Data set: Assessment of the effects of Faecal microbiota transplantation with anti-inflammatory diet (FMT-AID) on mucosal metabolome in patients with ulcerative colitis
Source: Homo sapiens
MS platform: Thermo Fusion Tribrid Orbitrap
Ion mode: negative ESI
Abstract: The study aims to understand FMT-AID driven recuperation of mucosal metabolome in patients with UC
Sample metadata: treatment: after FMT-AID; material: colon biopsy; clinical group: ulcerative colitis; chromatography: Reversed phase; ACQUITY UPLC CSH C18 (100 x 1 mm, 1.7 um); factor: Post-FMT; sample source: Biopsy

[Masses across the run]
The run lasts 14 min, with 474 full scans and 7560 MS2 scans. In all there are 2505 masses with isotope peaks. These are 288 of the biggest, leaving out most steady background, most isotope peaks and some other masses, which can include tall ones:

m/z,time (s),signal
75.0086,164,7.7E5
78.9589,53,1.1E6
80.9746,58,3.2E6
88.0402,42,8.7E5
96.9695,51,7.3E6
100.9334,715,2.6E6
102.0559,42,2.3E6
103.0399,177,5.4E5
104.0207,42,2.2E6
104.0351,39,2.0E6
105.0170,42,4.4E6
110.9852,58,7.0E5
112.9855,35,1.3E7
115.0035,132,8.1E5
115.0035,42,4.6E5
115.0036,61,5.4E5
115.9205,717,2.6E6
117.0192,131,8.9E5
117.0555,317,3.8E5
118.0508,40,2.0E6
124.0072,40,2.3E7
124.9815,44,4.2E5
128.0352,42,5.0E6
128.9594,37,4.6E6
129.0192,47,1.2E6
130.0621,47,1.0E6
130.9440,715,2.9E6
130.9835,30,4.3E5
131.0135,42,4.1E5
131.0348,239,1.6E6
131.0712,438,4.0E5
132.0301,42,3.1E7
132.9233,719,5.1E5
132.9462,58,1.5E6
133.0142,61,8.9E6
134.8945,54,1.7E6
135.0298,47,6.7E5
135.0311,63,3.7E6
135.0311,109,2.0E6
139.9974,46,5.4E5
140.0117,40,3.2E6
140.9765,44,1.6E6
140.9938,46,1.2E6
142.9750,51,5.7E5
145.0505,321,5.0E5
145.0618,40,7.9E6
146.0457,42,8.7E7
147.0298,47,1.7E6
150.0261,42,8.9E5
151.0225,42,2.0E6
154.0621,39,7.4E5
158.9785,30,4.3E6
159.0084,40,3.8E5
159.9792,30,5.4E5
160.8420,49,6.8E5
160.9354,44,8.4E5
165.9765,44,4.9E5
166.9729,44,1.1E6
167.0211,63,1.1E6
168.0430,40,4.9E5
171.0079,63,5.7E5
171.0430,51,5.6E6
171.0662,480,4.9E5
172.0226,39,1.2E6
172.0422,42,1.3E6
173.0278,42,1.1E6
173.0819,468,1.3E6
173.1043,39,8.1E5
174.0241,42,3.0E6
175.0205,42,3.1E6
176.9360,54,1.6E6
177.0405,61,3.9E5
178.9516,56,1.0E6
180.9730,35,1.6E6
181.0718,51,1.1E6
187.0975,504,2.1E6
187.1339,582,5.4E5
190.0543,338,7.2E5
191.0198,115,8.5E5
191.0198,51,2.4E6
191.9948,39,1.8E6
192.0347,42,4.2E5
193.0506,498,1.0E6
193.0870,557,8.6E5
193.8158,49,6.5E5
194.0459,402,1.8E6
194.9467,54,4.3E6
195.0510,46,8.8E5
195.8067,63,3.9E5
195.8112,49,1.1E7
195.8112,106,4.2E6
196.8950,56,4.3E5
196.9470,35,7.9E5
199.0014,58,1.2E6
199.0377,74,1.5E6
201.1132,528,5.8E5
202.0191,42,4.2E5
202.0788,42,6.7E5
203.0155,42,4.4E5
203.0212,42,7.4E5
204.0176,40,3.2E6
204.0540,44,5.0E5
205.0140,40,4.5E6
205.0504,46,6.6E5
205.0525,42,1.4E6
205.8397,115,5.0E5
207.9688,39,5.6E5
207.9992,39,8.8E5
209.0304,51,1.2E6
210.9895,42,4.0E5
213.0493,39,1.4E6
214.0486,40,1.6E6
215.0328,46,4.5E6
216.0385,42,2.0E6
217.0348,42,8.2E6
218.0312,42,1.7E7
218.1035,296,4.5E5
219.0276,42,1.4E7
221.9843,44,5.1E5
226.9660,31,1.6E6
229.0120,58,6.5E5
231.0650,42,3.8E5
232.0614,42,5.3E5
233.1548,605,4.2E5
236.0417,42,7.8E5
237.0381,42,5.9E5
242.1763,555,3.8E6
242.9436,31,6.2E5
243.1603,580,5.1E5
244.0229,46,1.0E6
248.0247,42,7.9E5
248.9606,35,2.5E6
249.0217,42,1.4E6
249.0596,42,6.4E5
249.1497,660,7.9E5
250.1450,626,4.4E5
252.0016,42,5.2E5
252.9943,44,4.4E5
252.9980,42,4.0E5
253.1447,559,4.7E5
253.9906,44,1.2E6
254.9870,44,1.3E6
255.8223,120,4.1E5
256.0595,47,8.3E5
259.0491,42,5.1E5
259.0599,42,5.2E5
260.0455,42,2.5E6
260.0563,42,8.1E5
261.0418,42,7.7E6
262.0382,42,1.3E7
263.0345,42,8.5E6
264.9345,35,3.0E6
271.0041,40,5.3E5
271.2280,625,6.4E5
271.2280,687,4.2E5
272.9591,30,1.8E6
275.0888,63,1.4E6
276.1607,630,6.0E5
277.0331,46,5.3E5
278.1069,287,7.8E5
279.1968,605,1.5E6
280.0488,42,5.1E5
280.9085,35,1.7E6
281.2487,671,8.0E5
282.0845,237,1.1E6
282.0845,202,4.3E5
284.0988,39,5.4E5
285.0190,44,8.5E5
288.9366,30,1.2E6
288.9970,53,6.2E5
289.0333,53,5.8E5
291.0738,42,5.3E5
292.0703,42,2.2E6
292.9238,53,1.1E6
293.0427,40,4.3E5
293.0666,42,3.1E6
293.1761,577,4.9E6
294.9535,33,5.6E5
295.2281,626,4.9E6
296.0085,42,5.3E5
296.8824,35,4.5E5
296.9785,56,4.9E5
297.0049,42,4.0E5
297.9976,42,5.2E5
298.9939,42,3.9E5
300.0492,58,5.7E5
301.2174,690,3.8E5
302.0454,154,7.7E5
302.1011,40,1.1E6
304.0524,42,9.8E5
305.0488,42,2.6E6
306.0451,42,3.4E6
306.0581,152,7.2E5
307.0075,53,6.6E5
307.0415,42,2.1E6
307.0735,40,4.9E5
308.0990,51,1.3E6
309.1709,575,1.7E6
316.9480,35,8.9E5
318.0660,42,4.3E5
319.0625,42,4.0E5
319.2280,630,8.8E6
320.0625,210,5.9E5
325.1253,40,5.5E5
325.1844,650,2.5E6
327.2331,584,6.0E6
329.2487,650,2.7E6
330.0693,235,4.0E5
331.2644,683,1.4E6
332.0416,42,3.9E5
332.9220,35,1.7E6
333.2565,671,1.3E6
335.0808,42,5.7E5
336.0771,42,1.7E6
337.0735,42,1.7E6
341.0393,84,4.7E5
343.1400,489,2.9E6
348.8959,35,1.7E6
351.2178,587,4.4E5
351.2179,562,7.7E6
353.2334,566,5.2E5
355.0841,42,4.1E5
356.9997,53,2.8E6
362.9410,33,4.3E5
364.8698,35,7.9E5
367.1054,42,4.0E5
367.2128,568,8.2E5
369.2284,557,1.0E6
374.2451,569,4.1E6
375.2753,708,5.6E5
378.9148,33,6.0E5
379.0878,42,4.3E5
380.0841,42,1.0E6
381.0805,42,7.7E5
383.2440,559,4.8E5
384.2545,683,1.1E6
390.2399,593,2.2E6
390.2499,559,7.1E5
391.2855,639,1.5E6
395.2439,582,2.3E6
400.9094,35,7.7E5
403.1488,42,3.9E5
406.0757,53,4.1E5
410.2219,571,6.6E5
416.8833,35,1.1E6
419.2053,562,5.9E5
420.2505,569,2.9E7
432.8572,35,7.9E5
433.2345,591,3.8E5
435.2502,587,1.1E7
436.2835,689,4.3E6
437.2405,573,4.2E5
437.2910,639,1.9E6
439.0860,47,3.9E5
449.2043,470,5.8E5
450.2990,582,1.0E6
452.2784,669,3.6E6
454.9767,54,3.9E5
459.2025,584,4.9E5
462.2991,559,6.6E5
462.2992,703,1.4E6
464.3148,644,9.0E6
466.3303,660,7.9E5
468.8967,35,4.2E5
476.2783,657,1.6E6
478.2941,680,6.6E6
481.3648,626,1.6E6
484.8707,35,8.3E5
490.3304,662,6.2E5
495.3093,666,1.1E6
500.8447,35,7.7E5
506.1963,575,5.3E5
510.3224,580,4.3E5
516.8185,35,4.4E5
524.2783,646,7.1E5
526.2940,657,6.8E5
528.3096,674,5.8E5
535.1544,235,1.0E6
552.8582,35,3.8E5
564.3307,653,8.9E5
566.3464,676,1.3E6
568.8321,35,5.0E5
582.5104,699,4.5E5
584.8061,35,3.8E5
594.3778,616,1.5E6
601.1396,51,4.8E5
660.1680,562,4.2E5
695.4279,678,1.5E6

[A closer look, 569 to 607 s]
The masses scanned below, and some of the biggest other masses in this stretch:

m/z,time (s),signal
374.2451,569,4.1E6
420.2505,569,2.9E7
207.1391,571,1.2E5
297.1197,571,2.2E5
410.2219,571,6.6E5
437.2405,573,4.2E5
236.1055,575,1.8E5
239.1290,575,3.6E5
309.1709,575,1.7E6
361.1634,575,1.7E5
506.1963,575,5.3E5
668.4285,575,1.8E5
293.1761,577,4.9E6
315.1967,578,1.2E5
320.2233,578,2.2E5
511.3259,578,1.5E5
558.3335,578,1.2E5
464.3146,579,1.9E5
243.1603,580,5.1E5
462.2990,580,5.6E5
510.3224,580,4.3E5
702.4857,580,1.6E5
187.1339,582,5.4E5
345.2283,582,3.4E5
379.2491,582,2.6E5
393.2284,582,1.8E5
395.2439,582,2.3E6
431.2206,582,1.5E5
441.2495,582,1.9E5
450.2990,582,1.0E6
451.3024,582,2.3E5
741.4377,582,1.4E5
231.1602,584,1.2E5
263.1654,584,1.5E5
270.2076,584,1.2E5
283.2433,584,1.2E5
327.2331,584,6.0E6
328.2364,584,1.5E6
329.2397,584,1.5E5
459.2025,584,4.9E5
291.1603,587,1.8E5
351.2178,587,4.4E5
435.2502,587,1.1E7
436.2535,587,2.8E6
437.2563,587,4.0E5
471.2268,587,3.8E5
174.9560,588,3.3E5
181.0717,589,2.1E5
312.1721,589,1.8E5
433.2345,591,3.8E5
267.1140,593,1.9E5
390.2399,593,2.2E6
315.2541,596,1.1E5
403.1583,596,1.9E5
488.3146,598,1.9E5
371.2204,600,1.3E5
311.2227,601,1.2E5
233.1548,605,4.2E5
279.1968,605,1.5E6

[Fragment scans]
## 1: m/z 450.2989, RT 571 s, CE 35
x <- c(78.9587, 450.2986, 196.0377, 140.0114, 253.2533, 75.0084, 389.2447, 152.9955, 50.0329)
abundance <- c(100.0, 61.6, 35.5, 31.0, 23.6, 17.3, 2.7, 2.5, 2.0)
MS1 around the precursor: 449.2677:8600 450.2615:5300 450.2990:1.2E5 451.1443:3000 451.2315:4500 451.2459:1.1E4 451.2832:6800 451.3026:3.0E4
Ion formula C22H45NO6P-; adduct and structure open.
Peak formulas, by exact mass: 75.0084 C2H3O3-; 78.9587 O3P-; 140.0114 C2H7NO4P-; 196.0377 C5H11NO5P-; 253.2533 C17H33O- (C5H12NO5P lost); 450.2986 precursor

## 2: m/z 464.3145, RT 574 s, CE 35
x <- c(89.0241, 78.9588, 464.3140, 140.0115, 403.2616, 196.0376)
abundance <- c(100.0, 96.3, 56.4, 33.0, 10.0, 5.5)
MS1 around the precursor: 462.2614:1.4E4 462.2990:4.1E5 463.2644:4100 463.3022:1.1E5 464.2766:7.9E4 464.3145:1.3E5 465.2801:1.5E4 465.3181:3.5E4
Probably LPE O-18:1, C23H48NO6P, as [M-H]-.
Peak formulas, by exact mass: 78.9588 O3P-; 89.0241 C3H5O3-; 140.0115 C2H7NO4P-; 196.0376 C5H11NO5P-; 403.2616 C21H40O5P- (C2H7NO lost); 464.3140 precursor

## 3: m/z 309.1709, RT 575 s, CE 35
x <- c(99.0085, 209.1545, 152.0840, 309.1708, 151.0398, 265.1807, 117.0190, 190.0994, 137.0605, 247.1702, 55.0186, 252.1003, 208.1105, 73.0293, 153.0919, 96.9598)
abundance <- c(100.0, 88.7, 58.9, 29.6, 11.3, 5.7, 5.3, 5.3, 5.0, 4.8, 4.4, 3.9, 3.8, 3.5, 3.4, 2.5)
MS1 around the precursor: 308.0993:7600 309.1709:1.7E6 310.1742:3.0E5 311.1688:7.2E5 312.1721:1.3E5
Ion formula C17H25O5-; adduct and structure open.
Peak formulas, by exact mass: 55.0186 C3H3O-; 99.0085 C4H3O3-; 117.0190 C4H5O4- (C13H20O lost); 137.0605 C8H9O2- (C9H16O3 lost); 151.0398 C8H7O3- (C9H18O2 lost); 152.0840 C9H12O2-•; 209.1545 C13H21O2- (C4H4O3 lost); 247.1702 C16H23O2- (CH2O3 lost); 265.1807 C16H25O3- (CO2 lost); 309.1708 precursor

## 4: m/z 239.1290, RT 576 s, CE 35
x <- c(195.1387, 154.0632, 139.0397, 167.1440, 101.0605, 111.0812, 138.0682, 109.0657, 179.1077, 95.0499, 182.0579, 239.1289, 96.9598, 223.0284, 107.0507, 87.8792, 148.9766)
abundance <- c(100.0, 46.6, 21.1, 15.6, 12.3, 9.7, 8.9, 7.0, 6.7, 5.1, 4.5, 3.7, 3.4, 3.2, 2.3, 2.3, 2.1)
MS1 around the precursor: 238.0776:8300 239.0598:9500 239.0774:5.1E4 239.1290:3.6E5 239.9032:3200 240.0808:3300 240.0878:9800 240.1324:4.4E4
C13H19O4-; most likely C13H20O4 as [M-H]-. No structure assigned.
Peak formulas, by exact mass: 95.0499 C6H7O- (C7H12O3 lost); 101.0605 C5H9O2- (C8H10O2 lost); 109.0657 C7H9O- (C6H10O3 lost); 111.0812 C7H11O- (C6H8O3 lost); 139.0397 C7H7O3- (C6H12O lost); 154.0632 C8H10O3-•; 167.1440 C11H19O- (C2O3 lost); 179.1077 C11H15O2- (C2H4O2 lost); 195.1387 C12H19O2- (CO2 lost); 239.1289 precursor
Possible structures for C13H20O4 [M-H]- (probability): CC(C)CC(=O)C1=C(O)C(CC(C)C)OC1=O: 0.07; CC(C)(C)C(=O)C1(O)OC(=O)C=C1C(C)(C)C (in silico): 0.07; something else: 0.86

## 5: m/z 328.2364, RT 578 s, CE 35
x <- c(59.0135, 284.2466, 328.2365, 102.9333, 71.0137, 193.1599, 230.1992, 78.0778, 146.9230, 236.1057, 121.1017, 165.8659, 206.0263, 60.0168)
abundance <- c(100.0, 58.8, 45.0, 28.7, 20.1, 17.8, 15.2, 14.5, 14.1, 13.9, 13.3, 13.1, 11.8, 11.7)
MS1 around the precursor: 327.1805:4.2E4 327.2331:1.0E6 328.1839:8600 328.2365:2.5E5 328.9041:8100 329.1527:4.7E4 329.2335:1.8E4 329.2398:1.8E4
Ion formula C22H31O2-; adduct and structure open. What was isolated is the M+1 isotope of that ion.

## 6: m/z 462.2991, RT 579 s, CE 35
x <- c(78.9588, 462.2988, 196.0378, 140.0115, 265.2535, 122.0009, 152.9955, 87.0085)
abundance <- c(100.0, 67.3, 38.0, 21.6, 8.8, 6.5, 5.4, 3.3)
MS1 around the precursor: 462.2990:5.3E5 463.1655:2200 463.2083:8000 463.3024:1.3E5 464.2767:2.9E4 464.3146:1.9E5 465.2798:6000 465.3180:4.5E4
Ion formula C23H45NO6P-; adduct and structure open. Likely class: Glycerophospholipids.
Peak formulas, by exact mass: 78.9588 O3P-; 122.0009 C2H5NO3P-; 140.0115 C2H7NO4P-; 152.9955 C3H6O5P-; 196.0378 C5H11NO5P-; 265.2535 C18H33O- (C5H12NO5P lost); 462.2988 precursor

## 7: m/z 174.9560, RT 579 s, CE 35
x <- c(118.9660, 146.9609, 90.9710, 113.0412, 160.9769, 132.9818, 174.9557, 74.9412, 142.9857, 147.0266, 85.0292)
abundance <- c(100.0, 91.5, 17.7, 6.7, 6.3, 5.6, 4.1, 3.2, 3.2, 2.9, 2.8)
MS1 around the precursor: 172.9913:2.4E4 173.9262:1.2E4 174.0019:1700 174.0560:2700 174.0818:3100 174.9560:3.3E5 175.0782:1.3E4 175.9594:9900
Reads as calcium adduct ion (CaC3H3O6-).

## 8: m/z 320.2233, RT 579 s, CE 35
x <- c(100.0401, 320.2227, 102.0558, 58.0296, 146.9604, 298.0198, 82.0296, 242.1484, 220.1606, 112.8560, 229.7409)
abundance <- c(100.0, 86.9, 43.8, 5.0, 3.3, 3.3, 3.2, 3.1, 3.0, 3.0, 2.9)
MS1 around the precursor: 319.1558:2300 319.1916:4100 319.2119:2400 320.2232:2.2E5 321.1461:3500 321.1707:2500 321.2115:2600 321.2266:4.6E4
C19H30NO3-; most likely C19H31NO3 as [M-H]-. No structure assigned.
Peak formulas, by exact mass: 58.0296 C2H4NO-; 100.0401 C4H6NO2-; 102.0558 C4H8NO2-; 320.2227 precursor
Possible structures for C19H31NO3 [M-H]- (probability): CC(C)(C)c1cc(CCC(=O)NCCO)cc(C(C)(C)C)c1O: 0.49; something else: 0.51

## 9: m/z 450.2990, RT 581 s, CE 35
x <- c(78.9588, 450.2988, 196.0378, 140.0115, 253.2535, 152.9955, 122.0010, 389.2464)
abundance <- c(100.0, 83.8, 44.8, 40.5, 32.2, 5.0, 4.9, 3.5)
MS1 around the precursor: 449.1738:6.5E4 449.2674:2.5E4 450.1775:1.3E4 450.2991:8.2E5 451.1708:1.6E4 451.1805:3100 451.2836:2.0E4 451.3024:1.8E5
Ion formula C22H45NO6P-; adduct and structure open.
Peak formulas, by exact mass: 78.9588 O3P-; 122.0010 C2H5NO3P-; 140.0115 C2H7NO4P-; 152.9955 C3H6O5P-; 196.0378 C5H11NO5P-; 253.2535 C17H33O- (C5H12NO5P lost); 450.2988 precursor

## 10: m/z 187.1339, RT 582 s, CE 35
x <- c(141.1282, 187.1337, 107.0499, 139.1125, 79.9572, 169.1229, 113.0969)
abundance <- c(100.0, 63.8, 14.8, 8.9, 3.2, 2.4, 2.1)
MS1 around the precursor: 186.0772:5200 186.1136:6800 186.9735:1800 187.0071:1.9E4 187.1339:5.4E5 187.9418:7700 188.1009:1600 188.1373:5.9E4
Ion formula C10H19O3-; adduct and structure open.
Peak formulas, by exact mass: 107.0499 C7H7O-; 139.1125 C9H15O- (CH4O2 lost); 141.1282 C9H17O- (CH2O2 lost); 187.1337 precursor

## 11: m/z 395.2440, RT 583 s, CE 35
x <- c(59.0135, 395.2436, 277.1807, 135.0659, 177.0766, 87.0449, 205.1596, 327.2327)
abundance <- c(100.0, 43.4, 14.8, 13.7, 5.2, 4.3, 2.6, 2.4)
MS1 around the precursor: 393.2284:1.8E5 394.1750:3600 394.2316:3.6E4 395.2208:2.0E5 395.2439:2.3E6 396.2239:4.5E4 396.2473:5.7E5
Ion formula C22H35O6-; adduct and structure open.
Peak formulas, by exact mass: 59.0135 C2H3O2-; 87.0449 C4H7O2-; 135.0659 C5H11O4-; 177.0766 C7H13O5-; 277.1807 C17H25O3- (C5H10O3 lost); 395.2436 precursor

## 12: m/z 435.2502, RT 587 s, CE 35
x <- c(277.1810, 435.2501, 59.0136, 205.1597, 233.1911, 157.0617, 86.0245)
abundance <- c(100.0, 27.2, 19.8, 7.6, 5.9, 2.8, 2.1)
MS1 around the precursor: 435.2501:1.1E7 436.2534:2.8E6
C23H35N2O6-; most likely C23H36N2O6 as [M-H]-. No structure assigned. Likely class: Carboxylic acids and derivatives.
Peak formulas, by exact mass: 59.0136 C2H3O2-; 205.1597 C14H21O-; 233.1911 C16H25O-; 277.1810 C17H25O3- (C6H10N2O3 lost); 435.2501 precursor
Possible structures for C23H36N2O6 [M-H]- (probability): CC(C)(C)c1cc(CCC(=O)OCCNC(=O)C(=O)NCCO)cc(C(C)(C)C)c1O (in silico): 0.22; something else: 0.78

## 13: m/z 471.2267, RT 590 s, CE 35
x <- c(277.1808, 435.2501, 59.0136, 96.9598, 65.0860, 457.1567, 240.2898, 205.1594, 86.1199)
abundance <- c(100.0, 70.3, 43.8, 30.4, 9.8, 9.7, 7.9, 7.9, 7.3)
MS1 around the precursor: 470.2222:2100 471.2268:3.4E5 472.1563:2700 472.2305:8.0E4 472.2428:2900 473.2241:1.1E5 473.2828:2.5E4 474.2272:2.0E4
Elutes with scan 12, and the two masses fit one molecule, C23H36N2O6, as [M-H]- there and [M+Cl]- here. That would make the ion C23H36ClN2O6-.
Peak formulas, by exact mass: 59.0136 C2H3O2-; 205.1594 C14H21O-; 277.1808 C17H25O3- (C6H11ClN2O3 lost); 435.2501 C23H35N2O6- (HCl lost)
Possible structures for C23H36N2O6 [M+Cl]- (probability): CC(C)(C)c1cc(CCC(=O)OCCNC(=O)C(=O)NCCO)cc(C(C)(C)C)c1O (in silico): 0.21; something else: 0.79

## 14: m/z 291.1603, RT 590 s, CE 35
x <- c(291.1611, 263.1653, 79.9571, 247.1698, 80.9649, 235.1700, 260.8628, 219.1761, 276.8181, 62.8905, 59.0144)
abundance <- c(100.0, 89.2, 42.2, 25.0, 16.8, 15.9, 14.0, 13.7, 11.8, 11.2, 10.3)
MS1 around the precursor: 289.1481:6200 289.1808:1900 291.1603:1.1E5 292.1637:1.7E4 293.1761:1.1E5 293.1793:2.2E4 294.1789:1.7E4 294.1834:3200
C17H23O4-; most likely C17H24O4 as [M-H]-. No structure assigned.
Peak formulas, by exact mass: 59.0144 C2H3O2-; 219.1761 C15H23O- (C2O3 lost); 235.1700 C15H23O2- (C2O2 lost); 247.1698 C16H23O2- (CO2 lost); 263.1653 C16H23O3- (CO lost); 291.1611 precursor
Possible structures for C17H24O4 [M-H]- (probability): 3-(3,5-ditert-butyl-4-hydroxyphenyl)-2-oxopropanoic acid, CC(C)(C)c1cc(CC(=O)C(=O)O)cc(C(C)(C)C)c1O: 0.28; something else: 0.72

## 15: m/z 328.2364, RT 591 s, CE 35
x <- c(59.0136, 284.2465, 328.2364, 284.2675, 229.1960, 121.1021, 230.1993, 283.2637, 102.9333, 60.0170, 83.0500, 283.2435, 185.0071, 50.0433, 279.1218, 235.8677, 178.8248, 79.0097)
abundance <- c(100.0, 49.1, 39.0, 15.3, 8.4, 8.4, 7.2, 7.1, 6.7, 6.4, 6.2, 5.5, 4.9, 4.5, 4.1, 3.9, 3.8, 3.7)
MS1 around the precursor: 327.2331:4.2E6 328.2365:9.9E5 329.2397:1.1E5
Losses from the precursor: CO2 to 284.2465.

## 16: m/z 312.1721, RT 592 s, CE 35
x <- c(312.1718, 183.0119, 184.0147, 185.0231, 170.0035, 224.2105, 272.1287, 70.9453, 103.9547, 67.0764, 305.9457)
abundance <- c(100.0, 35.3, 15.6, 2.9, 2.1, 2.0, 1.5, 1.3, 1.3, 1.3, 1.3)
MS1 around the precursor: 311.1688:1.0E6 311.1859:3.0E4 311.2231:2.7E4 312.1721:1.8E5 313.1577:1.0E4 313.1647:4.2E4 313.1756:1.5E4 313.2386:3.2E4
C17H27O3S-; most likely C17H28O3S as [M-H]-. No structure assigned. What was isolated is the M+1 isotope of that ion.

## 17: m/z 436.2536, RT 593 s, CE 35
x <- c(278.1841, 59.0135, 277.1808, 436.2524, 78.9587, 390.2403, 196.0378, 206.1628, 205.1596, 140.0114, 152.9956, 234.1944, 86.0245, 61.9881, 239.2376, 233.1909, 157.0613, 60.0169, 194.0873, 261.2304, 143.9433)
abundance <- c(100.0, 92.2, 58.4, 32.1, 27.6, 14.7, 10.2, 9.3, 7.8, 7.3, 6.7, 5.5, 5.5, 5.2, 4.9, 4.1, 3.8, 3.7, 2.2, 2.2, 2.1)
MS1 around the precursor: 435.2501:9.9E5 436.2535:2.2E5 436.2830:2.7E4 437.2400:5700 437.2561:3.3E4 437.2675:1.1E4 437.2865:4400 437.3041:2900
C23H35N2O6-; most likely C23H36N2O6 as [M-H]-. No structure assigned. Likely class: Carboxylic acids and derivatives. What was isolated is the M+1 isotope of that ion.

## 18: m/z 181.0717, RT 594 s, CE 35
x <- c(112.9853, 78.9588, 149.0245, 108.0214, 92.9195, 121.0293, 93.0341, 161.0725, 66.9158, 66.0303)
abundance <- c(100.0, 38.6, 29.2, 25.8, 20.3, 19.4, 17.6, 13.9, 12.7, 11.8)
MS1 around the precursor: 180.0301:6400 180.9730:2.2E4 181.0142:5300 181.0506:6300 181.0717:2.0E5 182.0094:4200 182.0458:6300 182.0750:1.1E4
Ion formula probably C6H13O6-. Much of the strong signal is not assigned to this ion.

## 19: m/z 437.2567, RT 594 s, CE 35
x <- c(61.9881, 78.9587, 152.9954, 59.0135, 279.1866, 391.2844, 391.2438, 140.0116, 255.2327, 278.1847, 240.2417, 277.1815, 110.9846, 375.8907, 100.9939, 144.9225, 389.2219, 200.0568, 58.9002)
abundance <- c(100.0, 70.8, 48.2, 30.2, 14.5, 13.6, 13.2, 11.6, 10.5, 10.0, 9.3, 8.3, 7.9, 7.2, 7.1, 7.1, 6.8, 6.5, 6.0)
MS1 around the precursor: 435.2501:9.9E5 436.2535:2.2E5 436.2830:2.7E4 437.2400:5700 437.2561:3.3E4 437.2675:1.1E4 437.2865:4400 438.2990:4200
Ion formula probably C23H35N2O6-. What was isolated is the M+2 isotope of that ion.

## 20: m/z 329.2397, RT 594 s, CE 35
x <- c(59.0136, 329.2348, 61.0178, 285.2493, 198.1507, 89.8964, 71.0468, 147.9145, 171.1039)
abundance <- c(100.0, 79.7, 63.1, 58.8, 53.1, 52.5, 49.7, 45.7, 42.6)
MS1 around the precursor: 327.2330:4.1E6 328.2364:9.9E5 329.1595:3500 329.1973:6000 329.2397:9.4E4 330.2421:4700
Ion formula probably C22H31O2-. What was isolated is the M+2 isotope of that ion.

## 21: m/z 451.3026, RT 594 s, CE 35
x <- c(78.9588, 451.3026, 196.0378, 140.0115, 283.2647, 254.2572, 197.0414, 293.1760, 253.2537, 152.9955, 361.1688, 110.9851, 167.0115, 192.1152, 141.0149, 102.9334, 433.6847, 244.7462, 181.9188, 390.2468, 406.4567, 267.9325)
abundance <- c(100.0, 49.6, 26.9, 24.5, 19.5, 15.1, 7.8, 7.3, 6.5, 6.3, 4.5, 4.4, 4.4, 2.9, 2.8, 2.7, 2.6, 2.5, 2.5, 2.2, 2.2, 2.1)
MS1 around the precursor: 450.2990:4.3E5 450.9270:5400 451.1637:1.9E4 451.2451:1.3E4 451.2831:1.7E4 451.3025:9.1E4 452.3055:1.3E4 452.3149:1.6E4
Probably LPE O-17:1, C22H46NO6P, as [M-H]-. What was isolated is the M+1 isotope of that ion.

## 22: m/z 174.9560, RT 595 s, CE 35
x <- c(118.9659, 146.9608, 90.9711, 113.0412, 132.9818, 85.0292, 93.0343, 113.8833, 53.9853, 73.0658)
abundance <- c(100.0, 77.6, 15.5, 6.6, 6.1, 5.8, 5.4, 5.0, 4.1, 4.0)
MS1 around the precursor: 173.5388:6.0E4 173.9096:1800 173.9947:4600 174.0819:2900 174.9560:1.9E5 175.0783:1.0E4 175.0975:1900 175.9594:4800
Reads as calcium adduct ion (CaC3H3O6-).

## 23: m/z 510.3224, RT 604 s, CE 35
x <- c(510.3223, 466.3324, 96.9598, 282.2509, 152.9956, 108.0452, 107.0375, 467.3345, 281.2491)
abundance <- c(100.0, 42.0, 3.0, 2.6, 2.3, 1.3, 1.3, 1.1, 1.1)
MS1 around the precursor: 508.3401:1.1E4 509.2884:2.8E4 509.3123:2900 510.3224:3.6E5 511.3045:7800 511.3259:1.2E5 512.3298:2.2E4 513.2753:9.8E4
C31H44NO5-; most likely C31H45NO5 as [M-H]-. No structure assigned. Likely class: Steroids and steroid derivatives.
Peak formulas, by exact mass: 466.3324 C30H44NO3- (CO2 lost); 510.3223 precursor
Possible structures for C31H45NO5 [M-H]- (probability): CC(CCC(=O)O)C1CCC2C3CCC4CC(Nc5c(O)cccc5C(=O)O)CCC4(C)C3CCC12C: 0.25; CC(CCC(=O)Nc1ccc(O)c(C(=O)O)c1)C1CCC2C3CCC4CC(O)CCC4(C)C3CCC12C (in silico): 0.10; CC(CCC(=O)O)C1CCC2C3CCC4CC(Nc5cc(C(=O)O)ccc5O)CCC4(C)C3CCC12C: 0.07; something else: 0.58

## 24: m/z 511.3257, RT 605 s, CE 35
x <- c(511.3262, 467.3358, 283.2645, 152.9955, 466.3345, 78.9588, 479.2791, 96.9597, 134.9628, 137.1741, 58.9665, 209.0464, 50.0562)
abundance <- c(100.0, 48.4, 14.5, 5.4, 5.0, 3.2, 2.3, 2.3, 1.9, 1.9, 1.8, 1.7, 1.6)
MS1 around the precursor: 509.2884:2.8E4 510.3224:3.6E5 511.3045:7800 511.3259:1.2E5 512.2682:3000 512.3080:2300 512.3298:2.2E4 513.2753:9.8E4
Ion formula C31H44NO5-; adduct and structure open. What was isolated is the M+1 isotope of that ion.

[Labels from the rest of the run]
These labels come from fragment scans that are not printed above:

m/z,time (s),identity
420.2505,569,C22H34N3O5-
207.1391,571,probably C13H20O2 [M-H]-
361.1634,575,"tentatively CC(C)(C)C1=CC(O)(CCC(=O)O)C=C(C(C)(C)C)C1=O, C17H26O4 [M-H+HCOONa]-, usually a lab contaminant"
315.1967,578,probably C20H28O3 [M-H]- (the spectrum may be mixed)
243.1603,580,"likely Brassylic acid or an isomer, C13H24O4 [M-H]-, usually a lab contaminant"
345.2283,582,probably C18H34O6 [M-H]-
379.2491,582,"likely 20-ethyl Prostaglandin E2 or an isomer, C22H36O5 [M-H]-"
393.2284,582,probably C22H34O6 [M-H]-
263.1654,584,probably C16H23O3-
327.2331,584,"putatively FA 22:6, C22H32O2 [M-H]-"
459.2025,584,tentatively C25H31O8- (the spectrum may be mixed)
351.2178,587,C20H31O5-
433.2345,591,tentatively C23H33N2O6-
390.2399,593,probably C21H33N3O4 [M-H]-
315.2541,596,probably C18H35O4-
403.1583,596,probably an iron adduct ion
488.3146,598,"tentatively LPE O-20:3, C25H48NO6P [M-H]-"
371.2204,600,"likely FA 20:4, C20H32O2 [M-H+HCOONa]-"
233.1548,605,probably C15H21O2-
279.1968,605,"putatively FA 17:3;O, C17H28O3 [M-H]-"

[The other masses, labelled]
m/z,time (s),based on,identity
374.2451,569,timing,probably [M-H]- of the molecule that gives 420.2505 (C21H33N3O3)
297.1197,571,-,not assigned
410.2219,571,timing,probably [M+Cl]- of the molecule that gives 420.2505 (C21H33N3O3)
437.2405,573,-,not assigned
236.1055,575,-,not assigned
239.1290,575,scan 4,probably C13H20O4 [M-H]-
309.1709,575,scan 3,C17H25O5-
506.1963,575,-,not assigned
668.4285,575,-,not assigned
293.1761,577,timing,"probably [M-H]- of the molecule that gives 361.1634 (tentatively CC(C)(C)C1=CC(O)(CCC(=O)O)C=C(C(C)(C)C)C1=O), usually a lab contaminant"
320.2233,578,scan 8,probably C19H31NO3 [M-H]-
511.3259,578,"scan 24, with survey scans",probably an isotope peak of 510.3224
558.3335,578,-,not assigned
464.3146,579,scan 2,"likely LPE O-18:1, C23H48NO6P [M-H]-"
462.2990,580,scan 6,C23H45NO6P-
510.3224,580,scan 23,probably C31H45NO5 [M-H]-
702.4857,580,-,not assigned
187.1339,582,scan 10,C10H19O3-
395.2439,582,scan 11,"C22H35O6-, which with 441.2495 and 431.2206 fits [M-H]- of C22H36O6"
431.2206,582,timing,probably [M+Cl]- of the molecule that gives 395.2439 (C22H36O6)
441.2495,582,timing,probably [M+HCOO]- of the molecule that gives 395.2439 (C22H36O6)
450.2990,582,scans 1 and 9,C22H45NO6P-
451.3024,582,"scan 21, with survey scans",probably an isotope peak of 450.2990
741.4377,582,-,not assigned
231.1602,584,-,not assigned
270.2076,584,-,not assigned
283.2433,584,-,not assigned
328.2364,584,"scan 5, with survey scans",probably an isotope peak of 327.2331
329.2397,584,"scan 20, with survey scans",probably an isotope peak of 327.2331
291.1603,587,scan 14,probably C17H24O4 [M-H]-
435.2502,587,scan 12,probably C23H36N2O6 [M-H]-
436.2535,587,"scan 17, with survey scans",probably an isotope peak of 435.2502
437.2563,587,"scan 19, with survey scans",probably an isotope peak of 435.2502
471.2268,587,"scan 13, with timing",probably [M+Cl]- of the molecule that gives 435.2502 (C23H36N2O6)
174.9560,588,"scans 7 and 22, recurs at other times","probably a calcium adduct ion (perhaps background, or a peak's tail)"
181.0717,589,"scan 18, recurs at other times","tentatively C6H13O6- (the spectrum may be mixed) (perhaps background, or a peak's tail)"
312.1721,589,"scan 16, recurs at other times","perhaps an isotope peak of C17H27O3S- (perhaps background, or a peak's tail)"
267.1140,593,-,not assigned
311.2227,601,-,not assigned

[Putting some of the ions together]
- At 569 s, 3 masses probably come from one molecule, C21H33N3O3: 420.2505 [M+HCOO]-, 374.2451 [M-H]- and 410.2219 [M+Cl]-.
- At 575 s, 2 masses probably come from one molecule, tentatively CC(C)(C)C1=CC(O)(CCC(=O)O)C=C(C(C)(C)C)C1=O (C17H26O4), usually a lab contaminant: 361.1634 [M-H+HCOONa]- and 293.1761 [M-H]-.
- At 582 s, 3 masses probably come from one molecule, C22H36O6: 395.2439 [M-H]-, 441.2495 [M+HCOO]- and 431.2206 [M+Cl]-.
- At 587 s, 2 masses probably come from one molecule, C23H36N2O6: 435.2502 [M-H]- and 471.2268 [M+Cl]-.